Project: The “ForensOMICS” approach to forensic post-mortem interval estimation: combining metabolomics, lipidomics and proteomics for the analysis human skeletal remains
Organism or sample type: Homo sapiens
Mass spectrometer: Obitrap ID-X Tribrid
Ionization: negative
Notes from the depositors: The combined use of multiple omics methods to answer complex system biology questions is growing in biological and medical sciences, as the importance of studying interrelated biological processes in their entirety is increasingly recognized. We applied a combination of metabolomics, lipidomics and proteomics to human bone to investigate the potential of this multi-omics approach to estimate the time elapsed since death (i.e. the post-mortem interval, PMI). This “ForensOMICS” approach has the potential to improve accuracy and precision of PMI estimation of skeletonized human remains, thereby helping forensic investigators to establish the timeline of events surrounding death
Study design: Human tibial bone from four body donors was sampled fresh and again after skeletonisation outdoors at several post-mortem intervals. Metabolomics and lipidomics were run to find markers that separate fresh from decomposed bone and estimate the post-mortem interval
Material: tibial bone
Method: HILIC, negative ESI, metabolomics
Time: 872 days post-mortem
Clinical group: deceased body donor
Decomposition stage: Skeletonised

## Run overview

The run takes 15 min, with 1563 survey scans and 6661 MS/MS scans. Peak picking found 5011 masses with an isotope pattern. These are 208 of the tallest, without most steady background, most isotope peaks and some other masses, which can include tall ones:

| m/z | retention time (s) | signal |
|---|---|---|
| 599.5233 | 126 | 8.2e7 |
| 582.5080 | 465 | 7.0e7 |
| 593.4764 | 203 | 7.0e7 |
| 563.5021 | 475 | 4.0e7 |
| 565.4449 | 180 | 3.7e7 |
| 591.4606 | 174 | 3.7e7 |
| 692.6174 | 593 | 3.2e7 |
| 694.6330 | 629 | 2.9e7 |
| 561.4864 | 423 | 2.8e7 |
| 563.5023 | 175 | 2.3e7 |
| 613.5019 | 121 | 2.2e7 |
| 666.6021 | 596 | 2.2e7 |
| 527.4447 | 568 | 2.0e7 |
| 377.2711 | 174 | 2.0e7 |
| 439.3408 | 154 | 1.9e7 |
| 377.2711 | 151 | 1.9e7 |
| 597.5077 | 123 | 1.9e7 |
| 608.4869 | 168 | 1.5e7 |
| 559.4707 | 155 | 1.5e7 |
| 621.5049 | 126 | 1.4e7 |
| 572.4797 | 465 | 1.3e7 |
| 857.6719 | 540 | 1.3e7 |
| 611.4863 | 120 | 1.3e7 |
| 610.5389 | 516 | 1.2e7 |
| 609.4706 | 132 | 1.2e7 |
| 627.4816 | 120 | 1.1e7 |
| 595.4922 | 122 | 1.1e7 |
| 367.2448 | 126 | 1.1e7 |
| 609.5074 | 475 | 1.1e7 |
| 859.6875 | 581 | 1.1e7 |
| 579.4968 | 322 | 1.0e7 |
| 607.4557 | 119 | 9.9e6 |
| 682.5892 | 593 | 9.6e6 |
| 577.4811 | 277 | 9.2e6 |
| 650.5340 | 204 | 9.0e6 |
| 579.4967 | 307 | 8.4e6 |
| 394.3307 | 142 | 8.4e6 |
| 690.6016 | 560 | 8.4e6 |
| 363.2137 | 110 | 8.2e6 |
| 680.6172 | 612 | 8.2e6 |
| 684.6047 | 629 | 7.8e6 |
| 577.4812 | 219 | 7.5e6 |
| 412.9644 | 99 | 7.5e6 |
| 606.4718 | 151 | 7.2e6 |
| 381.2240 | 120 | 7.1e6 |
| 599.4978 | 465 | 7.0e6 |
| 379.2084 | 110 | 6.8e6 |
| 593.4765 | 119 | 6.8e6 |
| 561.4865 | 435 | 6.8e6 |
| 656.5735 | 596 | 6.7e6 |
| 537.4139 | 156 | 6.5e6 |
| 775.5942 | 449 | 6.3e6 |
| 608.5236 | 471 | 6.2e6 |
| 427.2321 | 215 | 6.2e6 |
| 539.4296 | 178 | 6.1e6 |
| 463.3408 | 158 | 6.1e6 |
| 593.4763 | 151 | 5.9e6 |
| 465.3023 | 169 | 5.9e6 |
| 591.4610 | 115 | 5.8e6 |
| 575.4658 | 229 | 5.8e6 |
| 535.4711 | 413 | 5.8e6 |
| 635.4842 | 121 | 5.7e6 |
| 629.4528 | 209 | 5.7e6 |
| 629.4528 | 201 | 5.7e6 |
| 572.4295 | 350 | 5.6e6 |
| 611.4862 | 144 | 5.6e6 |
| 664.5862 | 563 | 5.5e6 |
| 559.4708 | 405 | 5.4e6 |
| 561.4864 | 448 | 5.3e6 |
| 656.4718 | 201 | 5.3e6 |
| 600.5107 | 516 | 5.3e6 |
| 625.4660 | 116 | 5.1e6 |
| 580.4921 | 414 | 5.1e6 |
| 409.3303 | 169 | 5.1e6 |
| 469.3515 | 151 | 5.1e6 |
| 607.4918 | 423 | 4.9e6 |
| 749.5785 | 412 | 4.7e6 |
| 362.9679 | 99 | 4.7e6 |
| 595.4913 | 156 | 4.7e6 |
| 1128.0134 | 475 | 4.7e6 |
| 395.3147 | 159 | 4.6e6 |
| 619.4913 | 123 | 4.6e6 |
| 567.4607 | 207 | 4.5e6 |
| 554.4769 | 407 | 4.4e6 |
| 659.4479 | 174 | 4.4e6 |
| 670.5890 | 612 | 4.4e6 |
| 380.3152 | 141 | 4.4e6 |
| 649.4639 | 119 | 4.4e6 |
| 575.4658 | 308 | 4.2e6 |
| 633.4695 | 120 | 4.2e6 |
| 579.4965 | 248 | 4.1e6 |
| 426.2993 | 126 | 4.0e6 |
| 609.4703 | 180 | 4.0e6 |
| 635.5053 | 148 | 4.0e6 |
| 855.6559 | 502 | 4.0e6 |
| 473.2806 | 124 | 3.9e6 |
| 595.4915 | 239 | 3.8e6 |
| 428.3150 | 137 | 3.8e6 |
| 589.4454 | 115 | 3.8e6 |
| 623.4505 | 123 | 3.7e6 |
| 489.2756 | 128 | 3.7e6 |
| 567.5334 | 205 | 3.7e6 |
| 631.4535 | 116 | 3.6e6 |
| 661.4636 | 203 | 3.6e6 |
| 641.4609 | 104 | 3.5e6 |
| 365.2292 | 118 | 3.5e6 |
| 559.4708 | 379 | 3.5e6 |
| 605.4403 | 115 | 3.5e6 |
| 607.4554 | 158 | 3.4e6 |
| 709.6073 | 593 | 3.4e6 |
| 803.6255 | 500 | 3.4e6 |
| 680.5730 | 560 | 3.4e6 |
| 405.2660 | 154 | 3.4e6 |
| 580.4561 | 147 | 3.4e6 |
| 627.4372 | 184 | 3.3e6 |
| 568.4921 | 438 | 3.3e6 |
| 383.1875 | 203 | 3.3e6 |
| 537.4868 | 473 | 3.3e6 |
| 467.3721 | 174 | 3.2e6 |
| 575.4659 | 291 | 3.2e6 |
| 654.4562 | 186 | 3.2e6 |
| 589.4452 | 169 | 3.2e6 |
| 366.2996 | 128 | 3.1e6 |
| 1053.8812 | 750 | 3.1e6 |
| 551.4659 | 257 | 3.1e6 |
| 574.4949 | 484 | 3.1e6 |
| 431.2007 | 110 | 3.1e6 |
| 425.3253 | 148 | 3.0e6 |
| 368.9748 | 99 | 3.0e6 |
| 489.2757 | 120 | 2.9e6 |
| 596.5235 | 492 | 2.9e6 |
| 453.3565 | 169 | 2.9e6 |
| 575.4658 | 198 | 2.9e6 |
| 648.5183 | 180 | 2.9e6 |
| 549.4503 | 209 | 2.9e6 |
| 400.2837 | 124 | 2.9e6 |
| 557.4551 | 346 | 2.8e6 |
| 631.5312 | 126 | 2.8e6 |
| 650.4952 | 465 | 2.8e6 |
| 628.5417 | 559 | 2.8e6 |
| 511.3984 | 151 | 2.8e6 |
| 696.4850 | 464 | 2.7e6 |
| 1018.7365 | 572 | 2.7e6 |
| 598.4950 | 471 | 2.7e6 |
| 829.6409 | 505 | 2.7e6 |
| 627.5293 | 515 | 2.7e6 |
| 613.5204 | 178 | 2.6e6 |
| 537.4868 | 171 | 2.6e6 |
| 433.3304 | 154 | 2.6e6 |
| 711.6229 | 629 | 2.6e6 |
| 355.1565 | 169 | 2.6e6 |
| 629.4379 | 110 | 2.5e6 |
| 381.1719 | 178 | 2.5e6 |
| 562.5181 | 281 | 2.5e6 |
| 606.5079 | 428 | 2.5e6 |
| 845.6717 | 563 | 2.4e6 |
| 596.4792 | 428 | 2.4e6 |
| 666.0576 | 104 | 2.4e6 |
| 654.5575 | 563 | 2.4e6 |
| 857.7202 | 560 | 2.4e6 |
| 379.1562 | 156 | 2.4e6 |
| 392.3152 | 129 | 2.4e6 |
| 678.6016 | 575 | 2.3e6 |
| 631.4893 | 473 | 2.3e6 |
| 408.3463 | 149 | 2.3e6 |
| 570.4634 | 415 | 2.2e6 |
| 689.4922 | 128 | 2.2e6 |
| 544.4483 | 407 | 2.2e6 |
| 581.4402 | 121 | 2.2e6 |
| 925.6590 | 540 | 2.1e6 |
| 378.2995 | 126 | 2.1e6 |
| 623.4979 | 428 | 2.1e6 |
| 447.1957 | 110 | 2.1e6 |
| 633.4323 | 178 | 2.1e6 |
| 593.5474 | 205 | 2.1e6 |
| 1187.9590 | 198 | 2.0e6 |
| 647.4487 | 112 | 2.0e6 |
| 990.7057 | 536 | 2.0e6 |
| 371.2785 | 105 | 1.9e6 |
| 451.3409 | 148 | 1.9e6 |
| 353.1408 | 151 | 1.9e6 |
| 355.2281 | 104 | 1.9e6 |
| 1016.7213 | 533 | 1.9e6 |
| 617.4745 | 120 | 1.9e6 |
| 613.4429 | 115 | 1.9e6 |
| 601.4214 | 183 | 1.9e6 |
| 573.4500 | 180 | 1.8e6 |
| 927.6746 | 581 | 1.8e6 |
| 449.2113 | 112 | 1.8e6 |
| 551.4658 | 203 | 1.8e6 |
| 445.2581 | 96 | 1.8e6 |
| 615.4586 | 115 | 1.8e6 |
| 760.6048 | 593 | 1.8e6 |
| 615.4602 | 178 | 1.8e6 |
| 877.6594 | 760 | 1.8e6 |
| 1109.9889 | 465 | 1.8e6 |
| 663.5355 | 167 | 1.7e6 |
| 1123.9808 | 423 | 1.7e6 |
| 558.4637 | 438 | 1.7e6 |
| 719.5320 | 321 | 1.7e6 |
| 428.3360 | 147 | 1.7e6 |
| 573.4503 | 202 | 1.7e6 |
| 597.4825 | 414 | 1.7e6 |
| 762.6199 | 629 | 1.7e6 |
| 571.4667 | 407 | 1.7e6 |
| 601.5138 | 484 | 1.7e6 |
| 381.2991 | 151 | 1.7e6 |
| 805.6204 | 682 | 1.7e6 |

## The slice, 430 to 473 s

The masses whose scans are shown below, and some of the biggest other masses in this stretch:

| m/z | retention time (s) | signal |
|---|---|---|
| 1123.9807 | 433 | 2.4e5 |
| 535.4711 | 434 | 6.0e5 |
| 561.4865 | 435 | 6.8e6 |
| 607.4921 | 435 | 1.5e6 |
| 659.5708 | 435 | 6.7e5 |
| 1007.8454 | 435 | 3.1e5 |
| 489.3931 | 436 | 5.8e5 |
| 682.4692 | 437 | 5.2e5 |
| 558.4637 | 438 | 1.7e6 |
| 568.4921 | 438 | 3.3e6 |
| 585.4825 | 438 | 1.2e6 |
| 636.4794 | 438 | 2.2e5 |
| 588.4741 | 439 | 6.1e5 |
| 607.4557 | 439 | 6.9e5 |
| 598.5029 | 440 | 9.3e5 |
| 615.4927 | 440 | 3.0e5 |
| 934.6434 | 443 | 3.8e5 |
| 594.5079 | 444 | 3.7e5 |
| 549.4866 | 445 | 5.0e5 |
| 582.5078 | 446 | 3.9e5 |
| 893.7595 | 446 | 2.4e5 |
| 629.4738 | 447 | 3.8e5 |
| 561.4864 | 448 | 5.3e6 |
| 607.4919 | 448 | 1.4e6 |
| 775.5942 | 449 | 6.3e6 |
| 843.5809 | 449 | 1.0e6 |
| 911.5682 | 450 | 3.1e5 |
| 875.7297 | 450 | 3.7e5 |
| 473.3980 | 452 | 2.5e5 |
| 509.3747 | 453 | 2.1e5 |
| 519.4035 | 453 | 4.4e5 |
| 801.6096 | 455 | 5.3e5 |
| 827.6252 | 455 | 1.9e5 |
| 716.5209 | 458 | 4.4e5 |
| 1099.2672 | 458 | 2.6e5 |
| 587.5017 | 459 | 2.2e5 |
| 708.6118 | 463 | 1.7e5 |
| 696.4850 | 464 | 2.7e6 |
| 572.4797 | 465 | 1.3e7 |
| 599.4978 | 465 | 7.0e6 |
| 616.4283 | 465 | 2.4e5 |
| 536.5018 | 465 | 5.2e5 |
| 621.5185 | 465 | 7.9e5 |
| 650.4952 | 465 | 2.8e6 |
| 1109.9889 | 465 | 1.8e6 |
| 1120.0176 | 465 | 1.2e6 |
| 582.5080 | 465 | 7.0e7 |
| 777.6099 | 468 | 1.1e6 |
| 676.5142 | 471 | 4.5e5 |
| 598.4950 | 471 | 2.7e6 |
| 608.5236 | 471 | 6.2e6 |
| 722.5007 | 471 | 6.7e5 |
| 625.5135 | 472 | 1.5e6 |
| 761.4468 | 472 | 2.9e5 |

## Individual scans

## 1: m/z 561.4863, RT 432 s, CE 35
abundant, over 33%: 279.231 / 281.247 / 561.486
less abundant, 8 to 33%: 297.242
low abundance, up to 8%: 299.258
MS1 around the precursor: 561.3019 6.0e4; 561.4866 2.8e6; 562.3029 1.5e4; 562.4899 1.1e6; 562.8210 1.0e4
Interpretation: Ion formula C36H65O4-; adduct and structure open. Estimated probability 1.00. Class: Fatty Acyls.
Peaks:
279.231 C18H31O2-
281.247 C18H33O2-
297.242 C18H33O3-
299.258 C18H35O3-
561.486 C36H65O4- precursor

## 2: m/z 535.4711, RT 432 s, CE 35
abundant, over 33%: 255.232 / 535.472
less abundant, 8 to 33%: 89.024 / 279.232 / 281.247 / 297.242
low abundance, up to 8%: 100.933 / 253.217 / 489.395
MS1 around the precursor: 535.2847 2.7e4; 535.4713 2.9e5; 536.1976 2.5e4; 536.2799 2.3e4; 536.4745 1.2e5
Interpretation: Ion formula C34H63O4-; adduct and structure open. Estimated probability 1.00. Class: Fatty Acyls.
Peaks:
89.024 C3H5O3-
255.232 C16H31O2-
279.232 C18H31O2-
281.247 C18H33O2-
297.242 C18H33O3-
535.472 C34H63O4- precursor

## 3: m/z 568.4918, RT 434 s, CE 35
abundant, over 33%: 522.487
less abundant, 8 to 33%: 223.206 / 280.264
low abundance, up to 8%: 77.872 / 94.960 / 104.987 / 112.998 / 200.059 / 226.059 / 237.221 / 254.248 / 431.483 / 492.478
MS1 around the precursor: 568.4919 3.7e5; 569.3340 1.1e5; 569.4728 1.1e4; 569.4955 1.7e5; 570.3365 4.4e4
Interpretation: Ion formula C34H66NO5-; adduct and structure open. Estimated probability 1.00. Class: Sphingolipids.
Peaks:
223.206 C15H27O-
237.221 C16H29O-
254.248 C16H32NO-
280.264 C18H34NO-
492.478 C32H62NO2- loss of C2H4O3
522.487 C33H64NO3- loss of CH2O2

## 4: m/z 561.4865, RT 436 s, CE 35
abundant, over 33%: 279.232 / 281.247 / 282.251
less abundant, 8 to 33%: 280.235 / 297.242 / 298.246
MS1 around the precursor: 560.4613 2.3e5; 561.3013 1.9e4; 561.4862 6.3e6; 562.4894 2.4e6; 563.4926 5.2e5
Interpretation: Ion formula C36H65O4-; adduct and structure open. Estimated probability 1.00. Class: Fatty Acyls.
Peaks:
279.232 C18H31O2-
281.247 C18H33O2-
297.242 C18H33O3-

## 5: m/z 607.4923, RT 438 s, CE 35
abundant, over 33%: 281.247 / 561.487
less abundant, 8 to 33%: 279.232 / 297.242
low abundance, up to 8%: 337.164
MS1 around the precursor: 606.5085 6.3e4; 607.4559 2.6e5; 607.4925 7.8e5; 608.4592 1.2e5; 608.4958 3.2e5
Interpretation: Elutes with scan 1, and the two masses fit one molecule, C36H66O4, as [M-H]- there and [M+HCOO]- here. So this ion is probably C37H67O6-.
Peaks:
279.232 C18H31O2-
281.247 C18H33O2-
297.242 C18H33O3-
561.487 C36H65O4- loss of CH2O2

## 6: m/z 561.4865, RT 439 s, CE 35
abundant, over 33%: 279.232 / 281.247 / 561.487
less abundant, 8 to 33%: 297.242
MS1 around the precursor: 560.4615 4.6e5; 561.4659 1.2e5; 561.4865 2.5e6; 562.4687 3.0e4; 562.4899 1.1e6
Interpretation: Ion formula C36H65O4-; adduct and structure open. Estimated probability 1.00. Class: Fatty Acyls.
Peaks:
279.232 C18H31O2-
281.247 C18H33O2-
297.242 C18H33O3-
561.487 C36H65O4- precursor

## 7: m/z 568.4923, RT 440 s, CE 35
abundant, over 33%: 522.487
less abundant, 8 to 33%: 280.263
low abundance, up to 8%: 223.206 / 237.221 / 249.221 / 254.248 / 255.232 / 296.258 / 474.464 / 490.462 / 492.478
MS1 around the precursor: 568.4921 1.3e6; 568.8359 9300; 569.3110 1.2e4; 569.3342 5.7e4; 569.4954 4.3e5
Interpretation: Ion formula C34H66NO5-; adduct and structure open. Estimated probability 1.00. Class: Sphingolipids.
Peaks:
223.206 C15H27O-
237.221 C16H29O-
249.221 C17H29O-
280.263 C18H34NO-
492.478 C32H62NO2- loss of C2H4O3
522.487 C33H64NO3- loss of CH2O2

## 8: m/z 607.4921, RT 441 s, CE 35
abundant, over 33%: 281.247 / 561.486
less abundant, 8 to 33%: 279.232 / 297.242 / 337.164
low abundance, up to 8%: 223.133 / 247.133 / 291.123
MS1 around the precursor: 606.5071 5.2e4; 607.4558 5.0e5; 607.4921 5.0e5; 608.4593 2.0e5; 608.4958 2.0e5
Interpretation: Ion formula C37H67O6-; adduct and structure open. Estimated probability 0.99. Class: Fatty Acyls.
Peaks:
223.133 C13H19O3-
279.232 C18H31O2-
281.247 C18H33O2-
297.242 C18H33O3-
561.486 C36H65O4- loss of CH2O2

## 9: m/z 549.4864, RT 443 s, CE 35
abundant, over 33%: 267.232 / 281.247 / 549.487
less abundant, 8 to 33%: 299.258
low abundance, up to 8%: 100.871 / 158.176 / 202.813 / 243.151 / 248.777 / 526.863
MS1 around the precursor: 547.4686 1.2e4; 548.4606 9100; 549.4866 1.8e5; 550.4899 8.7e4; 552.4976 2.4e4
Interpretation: Ion formula C35H65O4-; adduct and structure open. Estimated probability 0.99. Class: Fatty Acyls.
Peaks:
267.232 C17H31O2-
281.247 C18H33O2-
299.258 C18H35O3-
549.487 C35H65O4- precursor

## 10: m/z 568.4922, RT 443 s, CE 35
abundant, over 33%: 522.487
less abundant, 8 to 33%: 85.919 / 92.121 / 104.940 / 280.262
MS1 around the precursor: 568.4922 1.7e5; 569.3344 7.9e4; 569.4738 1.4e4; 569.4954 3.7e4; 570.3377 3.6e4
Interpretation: Ion formula C34H66NO5-; adduct and structure open. Estimated probability 0.91. Class: Sphingolipids.
Peaks:
280.262 C18H34NO-
522.487 C33H64NO3- loss of CH2O2

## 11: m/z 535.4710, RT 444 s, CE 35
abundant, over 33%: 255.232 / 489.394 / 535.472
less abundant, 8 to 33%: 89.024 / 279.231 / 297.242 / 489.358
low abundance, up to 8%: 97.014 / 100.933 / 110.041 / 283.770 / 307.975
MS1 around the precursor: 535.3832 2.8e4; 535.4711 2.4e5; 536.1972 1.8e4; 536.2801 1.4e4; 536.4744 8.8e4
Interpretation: Ion formula C34H63O4-; adduct and structure open. Estimated probability 1.00. Class: Fatty Acyls.
Peaks:
89.024 C3H5O3-
255.232 C16H31O2-
279.231 C18H31O2-
297.242 C18H33O3-
535.472 C34H63O4- precursor

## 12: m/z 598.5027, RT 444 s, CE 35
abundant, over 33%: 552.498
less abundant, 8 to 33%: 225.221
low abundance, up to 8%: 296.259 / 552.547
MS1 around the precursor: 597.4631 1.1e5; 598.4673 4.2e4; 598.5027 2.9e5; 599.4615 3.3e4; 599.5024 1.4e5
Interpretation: Ion formula C35H68NO6-; adduct and structure open. Estimated probability 1.00. Class: Sphingolipids.
Peaks:
225.221 C15H29O-
296.259 C18H34NO2-
552.498 C34H66NO4- loss of CH2O2

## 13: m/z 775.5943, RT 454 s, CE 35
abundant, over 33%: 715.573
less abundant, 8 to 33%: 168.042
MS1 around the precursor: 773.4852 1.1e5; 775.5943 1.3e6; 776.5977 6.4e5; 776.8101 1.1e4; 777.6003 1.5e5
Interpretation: Lipid SM 36:1;O2 (C41H83N2O6P, [M+HCOO]-); chains and positions are not fixed. Estimated probability 0.96.
Peaks:
168.042 C4H11NO4P-
715.573 C40H80N2O6P- loss of C2H4O2

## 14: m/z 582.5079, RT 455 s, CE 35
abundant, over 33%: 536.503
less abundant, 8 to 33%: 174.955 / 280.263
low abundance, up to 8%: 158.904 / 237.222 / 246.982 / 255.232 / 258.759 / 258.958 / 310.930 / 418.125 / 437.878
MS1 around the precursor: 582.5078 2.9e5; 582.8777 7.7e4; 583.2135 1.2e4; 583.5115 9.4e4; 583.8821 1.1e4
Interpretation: Ion formula C35H68NO5-; adduct and structure open. Estimated probability 1.00. Class: Sphingolipids.
Peaks:
237.222 C16H29O-
255.232 C16H31O2-
280.263 C18H34NO-
536.503 C34H66NO3- loss of CH2O2

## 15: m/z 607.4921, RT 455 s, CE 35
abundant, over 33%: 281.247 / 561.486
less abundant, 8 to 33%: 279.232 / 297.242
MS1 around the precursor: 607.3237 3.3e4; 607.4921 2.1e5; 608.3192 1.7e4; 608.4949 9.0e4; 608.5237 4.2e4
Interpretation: Ion formula C37H67O6-; adduct and structure open. Estimated probability 0.99. Class: Fatty Acyls.
Peaks:
279.232 C18H31O2-
281.247 C18H33O2-
297.242 C18H33O3-
561.486 C36H65O4- loss of CH2O2

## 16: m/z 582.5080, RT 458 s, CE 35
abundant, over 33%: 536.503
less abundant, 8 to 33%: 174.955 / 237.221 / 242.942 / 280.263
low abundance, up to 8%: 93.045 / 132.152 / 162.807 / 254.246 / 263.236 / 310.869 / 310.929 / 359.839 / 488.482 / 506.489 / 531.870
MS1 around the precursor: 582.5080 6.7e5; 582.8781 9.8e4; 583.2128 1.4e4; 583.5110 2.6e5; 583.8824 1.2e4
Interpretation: Ion formula C35H68NO5-; adduct and structure open. Estimated probability 1.00. Class: Sphingolipids.
Peaks:
237.221 C16H29O-
254.246 C16H32NO-
263.236 C18H31O-
280.263 C18H34NO-
488.482 C33H62NO- loss of C2H6O4
506.489 C33H64NO2- loss of C2H4O3
536.503 C34H66NO3- loss of CH2O2

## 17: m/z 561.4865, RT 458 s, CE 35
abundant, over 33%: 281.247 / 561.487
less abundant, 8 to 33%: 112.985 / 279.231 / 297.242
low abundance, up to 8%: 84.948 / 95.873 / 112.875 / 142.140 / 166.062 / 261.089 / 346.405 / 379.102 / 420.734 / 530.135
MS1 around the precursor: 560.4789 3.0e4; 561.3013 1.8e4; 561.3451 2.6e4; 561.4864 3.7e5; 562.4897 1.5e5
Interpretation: This mass peaks at the same time as that of scan 8, and together they fit one molecule, C36H66O4, as [M+HCOO]- there and [M-H]- here. That would make the ion C36H65O4-.
Peaks:
279.231 C18H31O2-
281.247 C18H33O2-
297.242 C18H33O3-
561.487 C36H65O4- precursor

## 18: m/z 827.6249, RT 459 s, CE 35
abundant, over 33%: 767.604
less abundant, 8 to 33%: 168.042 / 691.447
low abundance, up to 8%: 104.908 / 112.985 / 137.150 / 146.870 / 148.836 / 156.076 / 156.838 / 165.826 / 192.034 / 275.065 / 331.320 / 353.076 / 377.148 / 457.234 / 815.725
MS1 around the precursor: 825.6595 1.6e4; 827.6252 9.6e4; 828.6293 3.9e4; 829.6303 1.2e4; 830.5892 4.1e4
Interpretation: [M+HCOO]- of SM 40:3;O2, C45H87N2O6P (rule-based lipid annotation). Only the total of carbons and double bonds is known.
Peaks:
168.042 C4H11NO4P-
331.320 C20H43O3-
457.234 C23H38O7P-
767.604 C44H84N2O6P- loss of C2H4O2

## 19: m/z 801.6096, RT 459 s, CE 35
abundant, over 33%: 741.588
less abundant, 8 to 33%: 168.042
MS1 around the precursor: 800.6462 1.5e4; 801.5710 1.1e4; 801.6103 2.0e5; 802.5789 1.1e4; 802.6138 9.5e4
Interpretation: sphingomyelin; SM 38:2;O2; C43H85N2O6P; [M+HCOO]-.
Peaks:
168.042 C4H11NO4P-
741.588 C42H82N2O6P- loss of C2H4O2

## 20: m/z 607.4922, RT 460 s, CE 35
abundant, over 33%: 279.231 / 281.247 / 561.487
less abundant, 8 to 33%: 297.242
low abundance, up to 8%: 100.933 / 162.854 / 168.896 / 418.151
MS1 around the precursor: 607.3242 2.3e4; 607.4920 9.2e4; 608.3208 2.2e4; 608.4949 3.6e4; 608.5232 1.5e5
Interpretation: Ion formula C37H67O6-; adduct and structure open. Estimated probability 0.99. Class: Fatty Acyls.
Peaks:
279.231 C18H31O2-
281.247 C18H33O2-
297.242 C18H33O3-
561.487 C36H65O4- loss of CH2O2

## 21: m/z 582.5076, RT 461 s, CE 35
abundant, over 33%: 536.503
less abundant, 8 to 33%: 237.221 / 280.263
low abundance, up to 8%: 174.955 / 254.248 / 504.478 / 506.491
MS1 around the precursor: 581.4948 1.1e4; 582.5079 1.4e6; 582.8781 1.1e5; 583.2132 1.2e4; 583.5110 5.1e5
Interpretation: Ion formula C35H68NO5-; adduct and structure open. Estimated probability 1.00. Class: Sphingolipids.
Peaks:
237.221 C16H29O-
254.248 C16H32NO-
280.263 C18H34NO-
506.491 C33H64NO2- loss of C2H4O3
536.503 C34H66NO3- loss of CH2O2

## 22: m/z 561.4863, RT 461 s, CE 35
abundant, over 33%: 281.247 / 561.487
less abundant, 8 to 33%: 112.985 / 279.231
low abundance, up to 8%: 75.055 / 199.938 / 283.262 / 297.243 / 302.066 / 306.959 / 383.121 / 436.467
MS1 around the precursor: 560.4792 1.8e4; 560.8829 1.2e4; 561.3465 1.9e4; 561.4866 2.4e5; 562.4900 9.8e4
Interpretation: This mass peaks at the same time as that of scan 8, and together they fit one molecule, C36H66O4, as [M+HCOO]- there and [M-H]- here. So this ion is probably C36H65O4-.
Peaks:
279.231 C18H31O2-
281.247 C18H33O2-
283.262 C18H35O2-
297.243 C18H33O3-
561.487 C36H65O4- precursor

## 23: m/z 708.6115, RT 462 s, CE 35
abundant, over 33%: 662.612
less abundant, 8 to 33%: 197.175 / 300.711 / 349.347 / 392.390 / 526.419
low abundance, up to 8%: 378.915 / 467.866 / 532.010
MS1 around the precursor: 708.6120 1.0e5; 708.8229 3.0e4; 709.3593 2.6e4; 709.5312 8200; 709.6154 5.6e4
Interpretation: Tentatively the lipid Cer 42:2;O3 (C42H81NO4, [M+HCOO]-). Estimated probability 0.63.
Peaks:
349.347 C24H45O-
392.390 C26H50NO-
662.612 C42H80NO4- loss of CH2O2

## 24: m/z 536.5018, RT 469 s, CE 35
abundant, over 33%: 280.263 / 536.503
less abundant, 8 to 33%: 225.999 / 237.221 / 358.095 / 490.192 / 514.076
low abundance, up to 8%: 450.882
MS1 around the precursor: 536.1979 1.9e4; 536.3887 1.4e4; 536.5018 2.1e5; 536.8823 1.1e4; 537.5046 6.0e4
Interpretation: This mass peaks at the same time as that of scan 14, and together they fit one molecule, C34H67NO3, as [M+HCOO]- there and [M-H]- here. The ion is then C34H66NO3-.
Peaks:
237.221 C16H29O-
280.263 C18H34NO-
536.503 C34H66NO3- precursor

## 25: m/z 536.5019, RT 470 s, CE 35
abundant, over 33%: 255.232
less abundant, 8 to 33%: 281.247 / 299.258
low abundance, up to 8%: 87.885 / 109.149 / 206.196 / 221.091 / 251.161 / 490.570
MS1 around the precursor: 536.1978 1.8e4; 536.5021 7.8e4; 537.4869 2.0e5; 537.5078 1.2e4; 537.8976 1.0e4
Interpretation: This mass peaks at the same time as that of scan 14, and the two masses fit one molecule, C34H67NO3, as [M+HCOO]- there and [M-H]- here. Lipid Cer 34:1;O2 (C34H67NO3, [M-H]-); chains and positions are not fixed. This ion alone may not settle the call. Estimated probability 0.91.
Peaks:
255.232 C16H31O2-
281.247 C18H33O2-
299.258 C18H35O3-

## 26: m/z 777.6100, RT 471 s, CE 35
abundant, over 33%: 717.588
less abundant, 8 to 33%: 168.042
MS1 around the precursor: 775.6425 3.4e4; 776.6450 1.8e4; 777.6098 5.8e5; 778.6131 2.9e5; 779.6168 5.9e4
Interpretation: Lipid SM 36:0;O2 (C41H85N2O6P, [M+HCOO]-); chains and positions are not fixed. Estimated probability 0.91.
Peaks:
168.042 C4H11NO4P-
717.588 C40H82N2O6P- loss of C2H4O2

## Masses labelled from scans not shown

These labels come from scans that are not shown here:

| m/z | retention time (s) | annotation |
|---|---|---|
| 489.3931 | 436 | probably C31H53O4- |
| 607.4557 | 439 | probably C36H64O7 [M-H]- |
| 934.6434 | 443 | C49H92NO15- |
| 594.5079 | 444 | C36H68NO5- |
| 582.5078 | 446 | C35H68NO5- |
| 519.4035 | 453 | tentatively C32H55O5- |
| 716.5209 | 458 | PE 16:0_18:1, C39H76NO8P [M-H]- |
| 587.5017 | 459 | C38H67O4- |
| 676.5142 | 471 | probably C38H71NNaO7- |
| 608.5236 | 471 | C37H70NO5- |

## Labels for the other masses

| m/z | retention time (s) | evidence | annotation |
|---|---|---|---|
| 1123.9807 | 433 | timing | probably [2M-H]- of the molecule that gives 561.4865 (C36H66O4) |
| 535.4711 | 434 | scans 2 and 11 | C34H63O4- |
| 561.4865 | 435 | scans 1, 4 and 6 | C36H65O4-, which with 607.4921 and 1123.9807 fits [M-H]- of C36H66O4 |
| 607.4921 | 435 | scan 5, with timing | probably [M+HCOO]- of the molecule that gives 561.4865 (C36H66O4) |
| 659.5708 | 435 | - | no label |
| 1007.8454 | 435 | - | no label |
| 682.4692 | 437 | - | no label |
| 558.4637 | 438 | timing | probably [M+Cl]- of the molecule that gives 568.4921 (C33H65NO3) |
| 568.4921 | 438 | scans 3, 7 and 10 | C34H66NO5-, which with 558.4637, 585.4825 and 636.4794 fits [M+HCOO]- of C33H65NO3 |
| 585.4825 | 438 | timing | probably [M+NO3]- of the molecule that gives 568.4921 (C33H65NO3) |
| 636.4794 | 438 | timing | probably [M+HCOO+HCOONa]- of the molecule that gives 568.4921 (C33H65NO3) |
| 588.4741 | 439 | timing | probably [M+Cl]- of the molecule that gives 598.5029 (C34H67NO4) |
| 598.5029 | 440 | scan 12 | C35H68NO6-, which with 588.4741 and 615.4927 fits [M+HCOO]- of C34H67NO4 |
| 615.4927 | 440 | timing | probably [M+NO3]- of the molecule that gives 598.5029 (C34H67NO4) |
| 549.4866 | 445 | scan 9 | C35H65O4- |
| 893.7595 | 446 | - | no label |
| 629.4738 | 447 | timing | probably [M-H+HCOONa]- of the molecule that gives 561.4864 (C36H66O4) |
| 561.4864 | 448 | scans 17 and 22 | C36H65O4-, which with 607.4919 and 629.4738 fits [M-H]- of C36H66O4 |
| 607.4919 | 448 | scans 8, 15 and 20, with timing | probably [M+HCOO]- of the molecule that gives 561.4864 (C36H66O4) |
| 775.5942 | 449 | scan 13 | SM 36:1;O2, C41H83N2O6P [M+HCOO]- |
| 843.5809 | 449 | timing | probably [M+HCOO+HCOONa]- of the molecule that gives 775.5942 (SM 36:1;O2) |
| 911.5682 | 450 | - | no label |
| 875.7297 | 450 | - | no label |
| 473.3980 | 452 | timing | probably [M-H]- of the molecule that gives 519.4035 (tentatively C31H54O3) |
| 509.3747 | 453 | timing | probably [M+Cl]- of the molecule that gives 519.4035 (tentatively C31H54O3) |
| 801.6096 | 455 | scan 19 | SM 38:2;O2, C43H85N2O6P [M+HCOO]- |
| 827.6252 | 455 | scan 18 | SM 40:3;O2, C45H87N2O6P [M+HCOO]- |
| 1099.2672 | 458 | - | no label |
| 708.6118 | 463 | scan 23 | tentatively Cer 42:2;O3, C42H81NO4 [M+HCOO]- |
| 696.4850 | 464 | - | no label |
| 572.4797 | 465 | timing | probably [M+Cl]- of the molecule that gives 536.5018 (likely Cer 34:1;O2) |
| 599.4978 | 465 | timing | probably [M+NO3]- of the molecule that gives 536.5018 (likely Cer 34:1;O2) |
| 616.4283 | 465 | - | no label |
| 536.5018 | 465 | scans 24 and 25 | likely Cer 34:1;O2, C34H67NO3 [M-H]- |
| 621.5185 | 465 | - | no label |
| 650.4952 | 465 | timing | probably [M+CF3COO]- of the molecule that gives 536.5018 (likely Cer 34:1;O2) |
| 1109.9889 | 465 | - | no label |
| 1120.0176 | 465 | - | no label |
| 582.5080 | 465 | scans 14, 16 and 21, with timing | probably [M+HCOO]- of the molecule that gives 536.5018 (likely Cer 34:1;O2) |
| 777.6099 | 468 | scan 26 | SM 36:0;O2, C41H85N2O6P [M+HCOO]- |
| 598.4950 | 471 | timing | probably [M+Cl]- of the molecule that gives 608.5236 (C36H69NO3) |
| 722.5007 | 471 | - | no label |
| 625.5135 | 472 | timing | probably [M+NO3]- of the molecule that gives 608.5236 (C36H69NO3) |
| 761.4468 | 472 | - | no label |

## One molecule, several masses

- At 435 s, 3 masses probably come from one molecule, C36H66O4: 561.4865 [M-H]-, 607.4921 [M+HCOO]- and 1123.9807 [2M-H]-.
- At 438 s, 4 masses probably come from one molecule, C33H65NO3: 568.4921 [M+HCOO]-, 558.4637 [M+Cl]-, 585.4825 [M+NO3]- and 636.4794 [M+HCOO+HCOONa]-.
- At 440 s, 3 masses probably come from one molecule, C34H67NO4: 598.5029 [M+HCOO]-, 588.4741 [M+Cl]- and 615.4927 [M+NO3]-.
- At 448 s, 3 masses probably come from one molecule, C36H66O4: 561.4864 [M-H]-, 607.4919 [M+HCOO]- and 629.4738 [M-H+HCOONa]-.
- At 449 s, 2 masses probably come from one molecule, SM 36:1;O2 (C41H83N2O6P): 775.5942 [M+HCOO]- and 843.5809 [M+HCOO+HCOONa]-.
- At 453 s, 3 masses probably come from one molecule, C31H54O3: 519.4035 [M+HCOO]-, 473.3980 [M-H]- and 509.3747 [M+Cl]-.
- At 465 s, 5 masses probably come from one molecule, likely Cer 34:1;O2 (C34H67NO3): 536.5018 [M-H]-, 582.5080 [M+HCOO]-, 572.4797 [M+Cl]-, 599.4978 [M+NO3]- and 650.4952 [M+CF3COO]-.
- At 471 s, 3 masses probably come from one molecule, C36H69NO3: 608.5236 [M+HCOO]-, 598.4950 [M+Cl]- and 625.5135 [M+NO3]-.